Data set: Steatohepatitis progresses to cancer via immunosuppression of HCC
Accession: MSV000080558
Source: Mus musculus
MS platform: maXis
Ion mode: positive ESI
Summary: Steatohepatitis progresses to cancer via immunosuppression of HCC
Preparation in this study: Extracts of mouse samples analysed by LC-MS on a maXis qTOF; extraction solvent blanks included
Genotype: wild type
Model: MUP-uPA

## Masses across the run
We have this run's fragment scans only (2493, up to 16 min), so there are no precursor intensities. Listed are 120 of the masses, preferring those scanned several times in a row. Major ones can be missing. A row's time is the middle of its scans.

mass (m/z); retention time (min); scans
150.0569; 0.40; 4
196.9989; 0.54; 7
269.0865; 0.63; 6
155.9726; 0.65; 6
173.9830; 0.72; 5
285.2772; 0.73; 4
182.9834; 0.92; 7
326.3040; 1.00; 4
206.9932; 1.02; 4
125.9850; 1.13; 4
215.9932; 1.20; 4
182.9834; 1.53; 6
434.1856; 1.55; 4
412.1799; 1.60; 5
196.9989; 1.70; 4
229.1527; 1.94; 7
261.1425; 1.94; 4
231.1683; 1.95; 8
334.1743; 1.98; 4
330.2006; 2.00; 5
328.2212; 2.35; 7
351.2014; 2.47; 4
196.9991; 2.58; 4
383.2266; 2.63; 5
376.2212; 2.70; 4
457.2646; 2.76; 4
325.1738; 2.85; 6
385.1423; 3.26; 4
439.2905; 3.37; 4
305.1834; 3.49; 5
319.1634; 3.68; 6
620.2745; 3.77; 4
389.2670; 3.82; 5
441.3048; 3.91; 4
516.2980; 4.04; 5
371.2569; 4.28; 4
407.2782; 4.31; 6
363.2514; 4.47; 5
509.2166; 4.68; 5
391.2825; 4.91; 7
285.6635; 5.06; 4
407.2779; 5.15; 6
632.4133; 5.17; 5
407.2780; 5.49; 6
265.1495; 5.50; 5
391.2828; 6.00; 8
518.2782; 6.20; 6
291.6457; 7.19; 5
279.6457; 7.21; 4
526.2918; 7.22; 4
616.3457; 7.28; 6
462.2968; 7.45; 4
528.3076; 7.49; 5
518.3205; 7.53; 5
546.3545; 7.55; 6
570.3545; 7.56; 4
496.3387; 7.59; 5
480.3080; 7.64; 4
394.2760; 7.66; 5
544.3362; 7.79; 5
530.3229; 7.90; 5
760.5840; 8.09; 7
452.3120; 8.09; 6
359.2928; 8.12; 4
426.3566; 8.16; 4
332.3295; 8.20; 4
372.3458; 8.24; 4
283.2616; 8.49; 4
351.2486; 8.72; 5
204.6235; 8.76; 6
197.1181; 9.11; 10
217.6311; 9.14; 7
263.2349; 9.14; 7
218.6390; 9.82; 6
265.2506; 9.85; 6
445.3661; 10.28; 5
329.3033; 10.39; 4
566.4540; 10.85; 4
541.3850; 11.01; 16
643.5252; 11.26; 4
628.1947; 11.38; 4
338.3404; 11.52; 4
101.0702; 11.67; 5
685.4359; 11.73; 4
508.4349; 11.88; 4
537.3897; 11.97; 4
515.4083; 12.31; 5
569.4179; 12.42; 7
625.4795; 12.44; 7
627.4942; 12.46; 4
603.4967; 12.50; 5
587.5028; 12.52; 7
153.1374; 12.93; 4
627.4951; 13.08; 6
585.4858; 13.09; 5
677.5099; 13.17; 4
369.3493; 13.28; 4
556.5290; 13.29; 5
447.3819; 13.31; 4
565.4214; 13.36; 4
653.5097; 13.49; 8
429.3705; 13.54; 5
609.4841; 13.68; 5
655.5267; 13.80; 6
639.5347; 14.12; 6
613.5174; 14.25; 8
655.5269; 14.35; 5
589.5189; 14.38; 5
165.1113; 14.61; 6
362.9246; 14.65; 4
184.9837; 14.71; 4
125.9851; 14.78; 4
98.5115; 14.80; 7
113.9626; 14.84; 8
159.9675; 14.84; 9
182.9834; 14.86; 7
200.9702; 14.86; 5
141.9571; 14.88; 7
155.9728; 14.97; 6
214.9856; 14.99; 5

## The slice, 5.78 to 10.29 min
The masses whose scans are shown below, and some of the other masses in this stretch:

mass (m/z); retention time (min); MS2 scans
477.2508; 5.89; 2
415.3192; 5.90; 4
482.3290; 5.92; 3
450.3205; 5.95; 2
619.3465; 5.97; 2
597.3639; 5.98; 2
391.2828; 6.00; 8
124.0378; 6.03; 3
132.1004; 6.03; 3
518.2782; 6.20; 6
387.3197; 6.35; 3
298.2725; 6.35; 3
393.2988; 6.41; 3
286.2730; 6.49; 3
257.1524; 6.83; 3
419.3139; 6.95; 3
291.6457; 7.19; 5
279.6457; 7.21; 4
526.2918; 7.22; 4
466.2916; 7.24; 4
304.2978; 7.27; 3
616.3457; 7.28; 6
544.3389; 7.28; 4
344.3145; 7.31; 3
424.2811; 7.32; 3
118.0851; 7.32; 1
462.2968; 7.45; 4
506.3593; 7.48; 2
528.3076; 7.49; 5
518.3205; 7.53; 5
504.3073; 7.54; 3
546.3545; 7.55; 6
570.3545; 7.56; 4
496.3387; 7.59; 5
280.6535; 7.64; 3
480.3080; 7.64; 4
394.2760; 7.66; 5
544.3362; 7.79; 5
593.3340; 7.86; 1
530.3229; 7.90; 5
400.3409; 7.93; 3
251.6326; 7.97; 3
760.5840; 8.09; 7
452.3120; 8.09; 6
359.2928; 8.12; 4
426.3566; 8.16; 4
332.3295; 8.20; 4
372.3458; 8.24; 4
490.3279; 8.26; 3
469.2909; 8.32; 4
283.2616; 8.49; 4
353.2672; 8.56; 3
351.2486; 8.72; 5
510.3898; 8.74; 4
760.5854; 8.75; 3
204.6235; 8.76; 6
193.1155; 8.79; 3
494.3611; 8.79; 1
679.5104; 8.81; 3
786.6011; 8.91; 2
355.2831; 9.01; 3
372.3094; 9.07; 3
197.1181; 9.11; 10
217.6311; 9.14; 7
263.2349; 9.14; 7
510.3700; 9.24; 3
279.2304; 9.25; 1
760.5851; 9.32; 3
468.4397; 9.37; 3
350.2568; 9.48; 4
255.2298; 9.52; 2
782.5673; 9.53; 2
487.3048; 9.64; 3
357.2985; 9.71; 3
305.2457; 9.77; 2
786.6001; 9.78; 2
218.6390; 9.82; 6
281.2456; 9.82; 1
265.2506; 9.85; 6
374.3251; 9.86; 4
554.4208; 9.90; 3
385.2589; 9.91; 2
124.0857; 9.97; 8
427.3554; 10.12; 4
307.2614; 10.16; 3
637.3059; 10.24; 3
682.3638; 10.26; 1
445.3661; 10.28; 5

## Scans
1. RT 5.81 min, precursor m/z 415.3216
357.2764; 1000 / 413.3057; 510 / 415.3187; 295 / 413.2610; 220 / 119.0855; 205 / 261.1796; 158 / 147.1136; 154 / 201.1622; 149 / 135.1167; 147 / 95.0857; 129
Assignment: The ion is C27H43O3+. Class: Steroids and steroid derivatives. A better scan would help confirm this.
Fragment ions:
415.3187 precursor
357.2764 C24H37O2+ (C3H6O lost)
201.1622 C15H21+
135.1167 C10H15+
119.0855 C9H11+
95.0857 C7H11+

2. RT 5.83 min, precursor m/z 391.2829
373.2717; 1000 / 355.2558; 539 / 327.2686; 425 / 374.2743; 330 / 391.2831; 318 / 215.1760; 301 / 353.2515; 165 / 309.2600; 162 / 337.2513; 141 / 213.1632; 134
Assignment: Tentatively 12-Ketolithocholic acid, CC(CCC(=O)O)C1CCC2C3CCC4CC(O)CCC4(C)C3CC(=O)C12C or a related isomer (C24H38O4, [M+H]+). Class: Steroids and steroid derivatives.
Candidates for C24H38O4 [M+H]+, with the chance of each:
0.23 12-Ketolithocholic acid, CC(CCC(=O)O)C1CCC2C3CCC4CC(O)CCC4(C)C3CC(=O)C12C
0.08 3beta-Hydroxy-11-oxo-5beta-cholan-24-oic Acid, CC(CCC(=O)O)C1CCC2C3CCC4CC(O)CCC4(C)C3C(=O)CC12C
0.05 3a,7k-chenodeoxy-cholic-acid, CC(CCC(=O)O)C1CCC2C3C(=O)CC4CC(O)CCC4(C)C3CCC12C
0.64 something else
Fragment ions:
391.2831 precursor
373.2717 C24H37O3+ (H2O lost)
337.2513 C24H33O+ (3 H2O lost)
327.2686 C23H35O+ (CH2O2 + H2O lost)
215.1760 C16H23+ (C8H16O4 lost)
213.1632 C16H21+ (C8H18O4 lost)

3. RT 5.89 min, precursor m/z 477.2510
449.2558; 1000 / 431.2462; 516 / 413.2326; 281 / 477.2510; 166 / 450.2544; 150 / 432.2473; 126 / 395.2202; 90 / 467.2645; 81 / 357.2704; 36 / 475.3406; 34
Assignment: Losses from the precursor: CO to 449.2558, CH2O2 to 431.2462, CH2O2 + H2O to 413.2326.

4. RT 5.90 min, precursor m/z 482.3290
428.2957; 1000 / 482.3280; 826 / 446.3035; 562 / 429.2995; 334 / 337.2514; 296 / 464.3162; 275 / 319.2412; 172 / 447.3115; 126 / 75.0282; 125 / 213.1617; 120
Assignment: Tentatively CSCCNC(=O)CCC(C)C1CCC2C3C(O)CC4CC(O)CCC4(C)C3CC(O)C12C or a related isomer (C27H47NO4S, [M+H]+). Class: Steroids and steroid derivatives.
Candidates for C27H47NO4S [M+H]+, with the chance of each:
0.41 CSCCNC(=O)CCC(C)C1CCC2C3C(O)CC4CC(O)CCC4(C)C3CC(O)C12C
0.12 CSCCNC(=O)CCC(C)C1CCC2C3C(O)C(O)C4CC(O)CCC4(C)C3CCC12C
0.47 something else
Fragment ions:
482.3280 precursor
464.3162 C27H46NO3S+ (H2O lost)
446.3035 C27H44NO2S+ (2 H2O lost)
428.2957 C27H42NOS+ (3 H2O lost)
213.1617 C16H21+

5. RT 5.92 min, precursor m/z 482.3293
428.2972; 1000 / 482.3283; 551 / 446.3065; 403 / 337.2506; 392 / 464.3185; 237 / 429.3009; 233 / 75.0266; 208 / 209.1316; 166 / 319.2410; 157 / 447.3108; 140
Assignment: Tentatively CSCCNC(=O)CCC(C)C1CCC2C3C(O)CC4CC(O)CCC4(C)C3CC(O)C12C or a related isomer (C27H47NO4S, [M+H]+).
Candidates for C27H47NO4S [M+H]+, with the chance of each:
0.41 CSCCNC(=O)CCC(C)C1CCC2C3C(O)CC4CC(O)CCC4(C)C3CC(O)C12C
0.12 CSCCNC(=O)CCC(C)C1CCC2C3C(O)C(O)C4CC(O)CCC4(C)C3CCC12C
0.47 something else
Fragment ions:
482.3283 precursor
464.3185 C27H46NO3S+ (H2O lost)
446.3065 C27H44NO2S+ (2 H2O lost)
428.2972 C27H42NOS+ (3 H2O lost)
209.1316 C16H17+
75.0266 C3H7S+

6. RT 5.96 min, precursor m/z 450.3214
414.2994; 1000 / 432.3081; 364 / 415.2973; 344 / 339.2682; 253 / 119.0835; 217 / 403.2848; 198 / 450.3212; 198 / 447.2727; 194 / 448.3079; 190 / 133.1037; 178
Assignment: Likely formula C26H43NO5 ([M+H]+, ion C26H44NO5+).

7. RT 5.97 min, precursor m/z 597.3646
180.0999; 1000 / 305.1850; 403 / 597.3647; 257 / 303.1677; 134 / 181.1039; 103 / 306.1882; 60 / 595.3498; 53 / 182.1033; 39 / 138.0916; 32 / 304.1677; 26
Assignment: Likely Stercobilinogen, CCC1C(=O)NC(Cc2[nH]c(Cc3[nH]c(CC4NC(=O)C(C)C4CC)c(C)c3CCC(=O)O)c(CCC(=O)O)c2C)C1C (C33H48N4O6, [M+H]+).
Candidates for C33H48N4O6 [M+H]+, with the chance of each:
0.72 Stercobilinogen, CCC1C(=O)NC(Cc2[nH]c(Cc3[nH]c(CC4NC(=O)C(C)C4CC)c(C)c3CCC(=O)O)c(CCC(=O)O)c2C)C1C
0.28 something else
Fragment ions:
597.3647 precursor
303.1677 C17H23N2O3+
180.0999 C10H14NO2+

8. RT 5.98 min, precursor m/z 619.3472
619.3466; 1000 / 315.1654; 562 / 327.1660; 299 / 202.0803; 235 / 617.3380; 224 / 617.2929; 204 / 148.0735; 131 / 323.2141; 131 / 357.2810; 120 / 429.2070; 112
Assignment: Elutes with scan 7, and the two masses fit one molecule, C33H48N4O6, as [M+H]+ there and [M+Na]+ here. Likely Stercobilinogen, CCC1C(=O)NC(Cc2[nH]c(Cc3[nH]c(CC4NC(=O)C(C)C4CC)c(C)c3CCC(=O)O)c(CCC(=O)O)c2C)C1C (C33H48N4O6, [M+Na]+). A better scan would help confirm this.
Candidates for C33H48N4O6 [M+Na]+, with the chance of each:
0.70 Stercobilinogen, CCC1C(=O)NC(Cc2[nH]c(Cc3[nH]c(CC4NC(=O)C(C)C4CC)c(C)c3CCC(=O)O)c(CCC(=O)O)c2C)C1C
0.30 something else

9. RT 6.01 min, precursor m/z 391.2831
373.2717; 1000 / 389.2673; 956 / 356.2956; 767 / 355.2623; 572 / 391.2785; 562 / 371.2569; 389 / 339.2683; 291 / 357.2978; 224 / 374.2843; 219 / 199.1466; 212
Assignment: Likely formula C24H38O4 ([M+H]+, ion C24H39O4+).

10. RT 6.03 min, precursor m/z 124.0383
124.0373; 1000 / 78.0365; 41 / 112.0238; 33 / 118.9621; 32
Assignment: Ion formula probably C6H6NO2+.

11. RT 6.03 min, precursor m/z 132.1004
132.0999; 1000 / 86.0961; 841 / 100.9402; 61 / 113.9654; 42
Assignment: Likely formula C6H13NO2 ([M+H]+, ion C6H14NO2+). Class: Carboxylic acids and derivatives.
Fragment ions:
132.0999 precursor
86.0961 C5H12N+ (CH2O2 lost)

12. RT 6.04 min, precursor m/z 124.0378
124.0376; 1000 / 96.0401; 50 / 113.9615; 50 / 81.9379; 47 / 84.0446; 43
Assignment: Ion formula probably C6H6NO2+.

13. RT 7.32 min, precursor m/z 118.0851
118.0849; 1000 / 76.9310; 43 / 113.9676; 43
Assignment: Ion formula probably C5H12NO2+. A better scan would help confirm this.

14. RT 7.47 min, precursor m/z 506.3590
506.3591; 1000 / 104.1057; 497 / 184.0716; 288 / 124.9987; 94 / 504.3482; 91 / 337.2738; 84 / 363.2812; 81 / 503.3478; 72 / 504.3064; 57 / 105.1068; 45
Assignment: Tentatively the lipid LPC O-18:2 (C26H52NO6P, [M+H]+).
Fragment ions:
506.3591 precursor
184.0716 C5H15NO4P+
124.9987 C2H6O4P+
104.1057 C5H14NO+

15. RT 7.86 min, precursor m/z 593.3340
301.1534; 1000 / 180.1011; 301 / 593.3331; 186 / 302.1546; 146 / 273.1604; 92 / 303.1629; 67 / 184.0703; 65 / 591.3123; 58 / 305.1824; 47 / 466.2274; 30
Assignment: Likely formula C33H44N4O6 ([M+H]+, ion C33H45N4O6+). A better scan would help confirm this.
Fragment ions:
593.3331 precursor
303.1629 C12H23N4O5+
184.0703 C7H10N3O3+
180.1011 C10H14NO2+

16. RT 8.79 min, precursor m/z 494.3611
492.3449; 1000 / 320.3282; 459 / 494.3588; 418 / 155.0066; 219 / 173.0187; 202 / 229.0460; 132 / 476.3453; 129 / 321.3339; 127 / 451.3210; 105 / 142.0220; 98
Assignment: Ion formula probably C25H53NO6P+. A better scan would help confirm this.

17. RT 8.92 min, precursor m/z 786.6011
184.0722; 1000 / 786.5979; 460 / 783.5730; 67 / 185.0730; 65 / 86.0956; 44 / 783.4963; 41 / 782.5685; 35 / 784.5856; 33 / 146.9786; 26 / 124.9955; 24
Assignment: Ion formula probably C44H85NO8P+. A better scan would help confirm this.
Fragment ions:
786.5979 precursor
86.0956 C5H12N+

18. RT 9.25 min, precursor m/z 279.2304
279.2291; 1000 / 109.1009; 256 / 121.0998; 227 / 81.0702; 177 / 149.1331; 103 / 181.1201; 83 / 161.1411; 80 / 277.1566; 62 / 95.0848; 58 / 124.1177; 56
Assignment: The ion is C18H31O2+.
Fragment ions:
279.2291 precursor
181.1201 C11H17O2+ (C7H14 lost)
149.1331 C11H17+ (C7H14O2 lost)
121.0998 C9H13+ (C9H18O2 lost)
109.1009 C8H13+ (C10H18O2 lost)
95.0848 C7H11+ (C11H20O2 lost)
81.0702 C6H9+ (C12H22O2 lost)

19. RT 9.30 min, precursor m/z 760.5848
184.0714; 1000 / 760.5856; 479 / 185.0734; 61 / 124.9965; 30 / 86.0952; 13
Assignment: Likely formula C42H82NO8P ([M+H]+, ion C42H83NO8P+).
Fragment ions:
184.0714 C5H15NO4P+

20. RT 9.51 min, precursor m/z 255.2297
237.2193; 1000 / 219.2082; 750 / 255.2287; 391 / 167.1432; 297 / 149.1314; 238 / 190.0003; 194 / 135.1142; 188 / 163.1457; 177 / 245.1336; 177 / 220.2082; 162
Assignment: The ion is C16H31O2+.
Candidates for C16H30O2 [M+H]+, with the chance of each:
0.10 5-hexadecanolide, CCCCCCCCCCCC1CCCC(=O)O1
0.90 something else
Fragment ions:
255.2287 precursor
237.2193 C16H29O+ (H2O lost)
219.2082 C16H27+ (2 H2O lost)
167.1432 C11H19O+ (C5H12O lost)
135.1142 C10H15+

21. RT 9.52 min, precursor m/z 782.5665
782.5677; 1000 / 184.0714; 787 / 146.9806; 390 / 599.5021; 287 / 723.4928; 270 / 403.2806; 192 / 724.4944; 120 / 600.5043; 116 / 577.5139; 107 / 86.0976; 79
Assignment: The ion is C42H82NNaO8P+.
Fragment ions:
782.5677 precursor
723.4928 C39H73NaO8P+ (C3H9N lost)
146.9806 C2H5NaO4P+
86.0976 C5H12N+

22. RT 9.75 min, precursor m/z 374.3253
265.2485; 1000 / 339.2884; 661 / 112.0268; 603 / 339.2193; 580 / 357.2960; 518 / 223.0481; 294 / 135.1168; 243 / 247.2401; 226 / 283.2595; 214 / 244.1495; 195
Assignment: Likely formula C21H40O4 ([M+NH4]+, ion C21H44NO4+).
Fragment ions:
357.2960 C21H41O4+ (NH3 lost)
339.2884 C21H39O3+ (H2O + NH3 lost)
283.2595 C18H35O2+ (C3H9NO2 lost)
265.2485 C18H33O+
247.2401 C18H31+
135.1168 C10H15+

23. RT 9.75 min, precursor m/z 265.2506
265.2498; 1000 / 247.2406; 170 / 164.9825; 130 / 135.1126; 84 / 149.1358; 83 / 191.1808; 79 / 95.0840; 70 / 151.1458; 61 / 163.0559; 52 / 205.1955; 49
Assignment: The ion is C18H33O+. May be an in-source fragment.

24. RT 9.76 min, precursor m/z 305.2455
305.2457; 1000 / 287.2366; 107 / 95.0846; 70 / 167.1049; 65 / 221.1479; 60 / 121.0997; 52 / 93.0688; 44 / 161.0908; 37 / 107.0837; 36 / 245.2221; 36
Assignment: Tentative: FA 20:4 (C20H32O2, [M+H]+).
Fragment ions:
305.2457 precursor
287.2366 C20H31O+ (H2O lost)
245.2221 C18H29+ (C2H4O2 lost)
167.1049 C10H15O2+ (C10H18 lost)
121.0997 C9H13+ (C11H20O2 lost)
107.0837 C8H11+ (C12H22O2 lost)
95.0846 C7H11+
93.0688 C7H9+

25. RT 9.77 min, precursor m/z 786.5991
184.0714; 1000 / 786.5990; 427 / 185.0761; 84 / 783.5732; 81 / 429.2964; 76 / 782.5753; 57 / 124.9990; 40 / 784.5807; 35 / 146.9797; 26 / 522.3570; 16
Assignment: The ion is C44H85NO8P+. Class: Glycerophospholipids.
Fragment ions:
786.5990 precursor
184.0714 C5H15NO4P+
124.9990 C2H6O4P+

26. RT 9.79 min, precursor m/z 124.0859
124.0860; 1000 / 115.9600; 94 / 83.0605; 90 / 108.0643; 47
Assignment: The ion is C6H10N3+. A better scan would help confirm this.

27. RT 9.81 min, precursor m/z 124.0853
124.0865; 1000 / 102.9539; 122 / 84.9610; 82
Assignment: The ion is C6H10N3+. A better scan would help confirm this.

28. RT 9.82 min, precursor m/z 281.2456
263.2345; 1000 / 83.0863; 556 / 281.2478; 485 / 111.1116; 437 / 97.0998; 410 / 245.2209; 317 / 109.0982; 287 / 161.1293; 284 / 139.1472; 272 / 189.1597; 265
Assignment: The ion is C18H33O2+.
Fragment ions:
281.2478 precursor
263.2345 C18H31O+ (H2O lost)
139.1472 C10H19+ (C8H14O2 lost)
97.0998 C7H13+ (C11H20O2 lost)
83.0863 C6H11+ (C12H22O2 lost)

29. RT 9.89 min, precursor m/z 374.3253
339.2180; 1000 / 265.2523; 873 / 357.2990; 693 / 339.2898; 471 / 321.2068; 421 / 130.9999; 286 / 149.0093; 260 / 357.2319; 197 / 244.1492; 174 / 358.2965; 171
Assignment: The ion is C21H44NO4+. A better scan would help confirm this. Some main peaks are unassigned, so the spectrum may be mixed.

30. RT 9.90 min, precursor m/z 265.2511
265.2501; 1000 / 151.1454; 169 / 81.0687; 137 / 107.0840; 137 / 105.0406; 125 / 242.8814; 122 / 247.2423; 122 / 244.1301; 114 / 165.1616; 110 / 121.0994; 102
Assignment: The ion is C18H33O+.

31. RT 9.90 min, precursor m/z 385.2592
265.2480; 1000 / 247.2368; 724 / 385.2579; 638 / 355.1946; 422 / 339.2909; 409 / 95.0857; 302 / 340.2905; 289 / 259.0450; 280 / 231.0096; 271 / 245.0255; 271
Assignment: Low-mass fragments fit 95.0857 C7H11+.

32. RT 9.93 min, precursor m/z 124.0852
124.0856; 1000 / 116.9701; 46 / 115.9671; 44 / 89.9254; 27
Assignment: Ion formula probably C6H10N3+. A better scan would help confirm this.

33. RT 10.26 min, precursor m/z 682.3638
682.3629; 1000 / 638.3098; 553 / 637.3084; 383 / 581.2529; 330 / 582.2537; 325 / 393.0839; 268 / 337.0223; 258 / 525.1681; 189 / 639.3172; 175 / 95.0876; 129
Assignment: Losses from the precursor: C2H7N to 637.3084.

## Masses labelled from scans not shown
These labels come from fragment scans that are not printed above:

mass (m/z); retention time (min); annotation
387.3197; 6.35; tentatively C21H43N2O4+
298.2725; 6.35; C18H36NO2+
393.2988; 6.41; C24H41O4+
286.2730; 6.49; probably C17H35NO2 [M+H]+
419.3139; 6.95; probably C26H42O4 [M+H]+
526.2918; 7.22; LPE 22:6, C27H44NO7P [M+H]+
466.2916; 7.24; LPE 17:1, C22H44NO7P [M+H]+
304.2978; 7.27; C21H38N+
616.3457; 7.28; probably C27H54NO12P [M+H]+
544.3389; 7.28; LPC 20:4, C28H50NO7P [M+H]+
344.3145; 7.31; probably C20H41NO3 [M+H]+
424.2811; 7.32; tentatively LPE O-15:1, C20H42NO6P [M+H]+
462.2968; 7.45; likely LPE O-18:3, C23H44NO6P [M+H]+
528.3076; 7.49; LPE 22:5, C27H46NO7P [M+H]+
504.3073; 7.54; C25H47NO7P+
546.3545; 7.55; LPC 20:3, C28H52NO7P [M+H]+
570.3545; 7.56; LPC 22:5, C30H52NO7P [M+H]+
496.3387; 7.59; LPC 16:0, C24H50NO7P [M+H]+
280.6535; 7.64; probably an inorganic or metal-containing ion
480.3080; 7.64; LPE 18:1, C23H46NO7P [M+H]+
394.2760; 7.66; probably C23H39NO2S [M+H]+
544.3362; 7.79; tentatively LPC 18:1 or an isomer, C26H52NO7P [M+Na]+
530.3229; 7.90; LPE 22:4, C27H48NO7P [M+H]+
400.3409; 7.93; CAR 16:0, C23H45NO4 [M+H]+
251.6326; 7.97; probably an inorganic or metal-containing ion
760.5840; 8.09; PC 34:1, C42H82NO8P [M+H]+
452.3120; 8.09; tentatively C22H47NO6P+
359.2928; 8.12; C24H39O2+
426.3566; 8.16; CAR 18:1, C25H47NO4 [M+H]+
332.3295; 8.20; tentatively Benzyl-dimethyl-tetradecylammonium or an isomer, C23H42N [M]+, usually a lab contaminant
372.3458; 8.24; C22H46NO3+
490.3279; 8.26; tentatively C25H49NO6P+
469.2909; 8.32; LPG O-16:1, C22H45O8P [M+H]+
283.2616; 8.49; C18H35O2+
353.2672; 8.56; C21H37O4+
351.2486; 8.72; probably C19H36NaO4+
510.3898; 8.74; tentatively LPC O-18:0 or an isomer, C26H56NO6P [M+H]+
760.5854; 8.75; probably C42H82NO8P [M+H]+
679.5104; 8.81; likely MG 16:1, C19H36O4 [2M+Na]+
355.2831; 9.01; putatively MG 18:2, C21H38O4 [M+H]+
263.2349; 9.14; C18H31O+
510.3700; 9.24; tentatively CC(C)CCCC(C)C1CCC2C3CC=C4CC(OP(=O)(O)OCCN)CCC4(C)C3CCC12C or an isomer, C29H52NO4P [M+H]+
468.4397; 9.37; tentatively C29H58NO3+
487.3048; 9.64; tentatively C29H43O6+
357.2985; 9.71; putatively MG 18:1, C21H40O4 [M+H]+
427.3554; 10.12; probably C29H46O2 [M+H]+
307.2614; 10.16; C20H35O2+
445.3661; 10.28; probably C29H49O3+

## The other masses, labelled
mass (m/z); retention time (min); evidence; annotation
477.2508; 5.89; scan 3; unlabelled
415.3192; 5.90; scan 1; probably C27H43O3+
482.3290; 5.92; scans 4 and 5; tentatively CSCCNC(=O)CCC(C)C1CCC2C3C(O)CC4CC(O)CCC4(C)C3CC(O)C12C or an isomer, C27H47NO4S [M+H]+
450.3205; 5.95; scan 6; probably C26H43NO5 [M+H]+
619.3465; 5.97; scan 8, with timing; probably [M+Na]+ of the molecule that gives 597.3639 (likely Stercobilinogen)
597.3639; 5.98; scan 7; likely Stercobilinogen, C33H48N4O6 [M+H]+
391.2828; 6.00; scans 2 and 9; tentatively 12-Ketolithocholic acid or an isomer, C24H38O4 [M+H]+
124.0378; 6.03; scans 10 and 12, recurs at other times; tentatively C6H6NO2+ (perhaps background, or a peak's tail)
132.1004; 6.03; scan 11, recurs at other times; probably C6H13NO2 [M+H]+ (perhaps background, or a peak's tail)
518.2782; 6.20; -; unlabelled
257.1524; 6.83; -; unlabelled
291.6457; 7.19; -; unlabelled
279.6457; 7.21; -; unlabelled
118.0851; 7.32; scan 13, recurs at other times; tentatively C5H12NO2+ (perhaps background, or a peak's tail)
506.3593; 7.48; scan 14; tentatively LPC O-18:2, C26H52NO6P [M+H]+
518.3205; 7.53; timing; probably [M+Na]+ of the molecule that gives 496.3387 (LPC 16:0)
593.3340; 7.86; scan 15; probably C33H44N4O6 [M+H]+
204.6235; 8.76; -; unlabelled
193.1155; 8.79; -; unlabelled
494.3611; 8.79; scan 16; tentatively C25H53NO6P+
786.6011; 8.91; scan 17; tentatively C44H85NO8P+
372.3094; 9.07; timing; probably [M+NH4]+ of the molecule that gives 355.2831 (putatively MG 18:2)
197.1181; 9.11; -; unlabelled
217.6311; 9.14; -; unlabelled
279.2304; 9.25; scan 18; C18H31O2+
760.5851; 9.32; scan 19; probably C42H82NO8P [M+H]+
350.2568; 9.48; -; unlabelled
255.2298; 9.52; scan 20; C16H31O2+
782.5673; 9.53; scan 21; C42H82NNaO8P+
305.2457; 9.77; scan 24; tentatively FA 20:4 or an isomer, C20H32O2 [M+H]+
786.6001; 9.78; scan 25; C44H85NO8P+
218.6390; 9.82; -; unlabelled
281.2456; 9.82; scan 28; C18H33O2+
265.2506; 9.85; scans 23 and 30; probably C18H33O+
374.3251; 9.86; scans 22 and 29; probably C21H40O4 [M+NH4]+
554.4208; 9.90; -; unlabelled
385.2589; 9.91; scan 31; unlabelled
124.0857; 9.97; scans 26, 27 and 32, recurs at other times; probably C6H10N3+ (perhaps background, or a peak's tail)
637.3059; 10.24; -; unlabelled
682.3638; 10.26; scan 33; unlabelled

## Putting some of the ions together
- At 5.98 min, 2 masses probably come from one molecule, likely Stercobilinogen (C33H48N4O6): 597.3639 [M+H]+ and 619.3465 [M+Na]+.
- At 7.59 min, 2 masses probably come from one molecule, LPC 16:0 (C24H50NO7P): 496.3387 [M+H]+ and 518.3205 [M+Na]+.
- At 9.01 min, 2 masses probably come from one molecule, putatively MG 18:2 (C21H38O4): 355.2831 [M+H]+ and 372.3094 [M+NH4]+.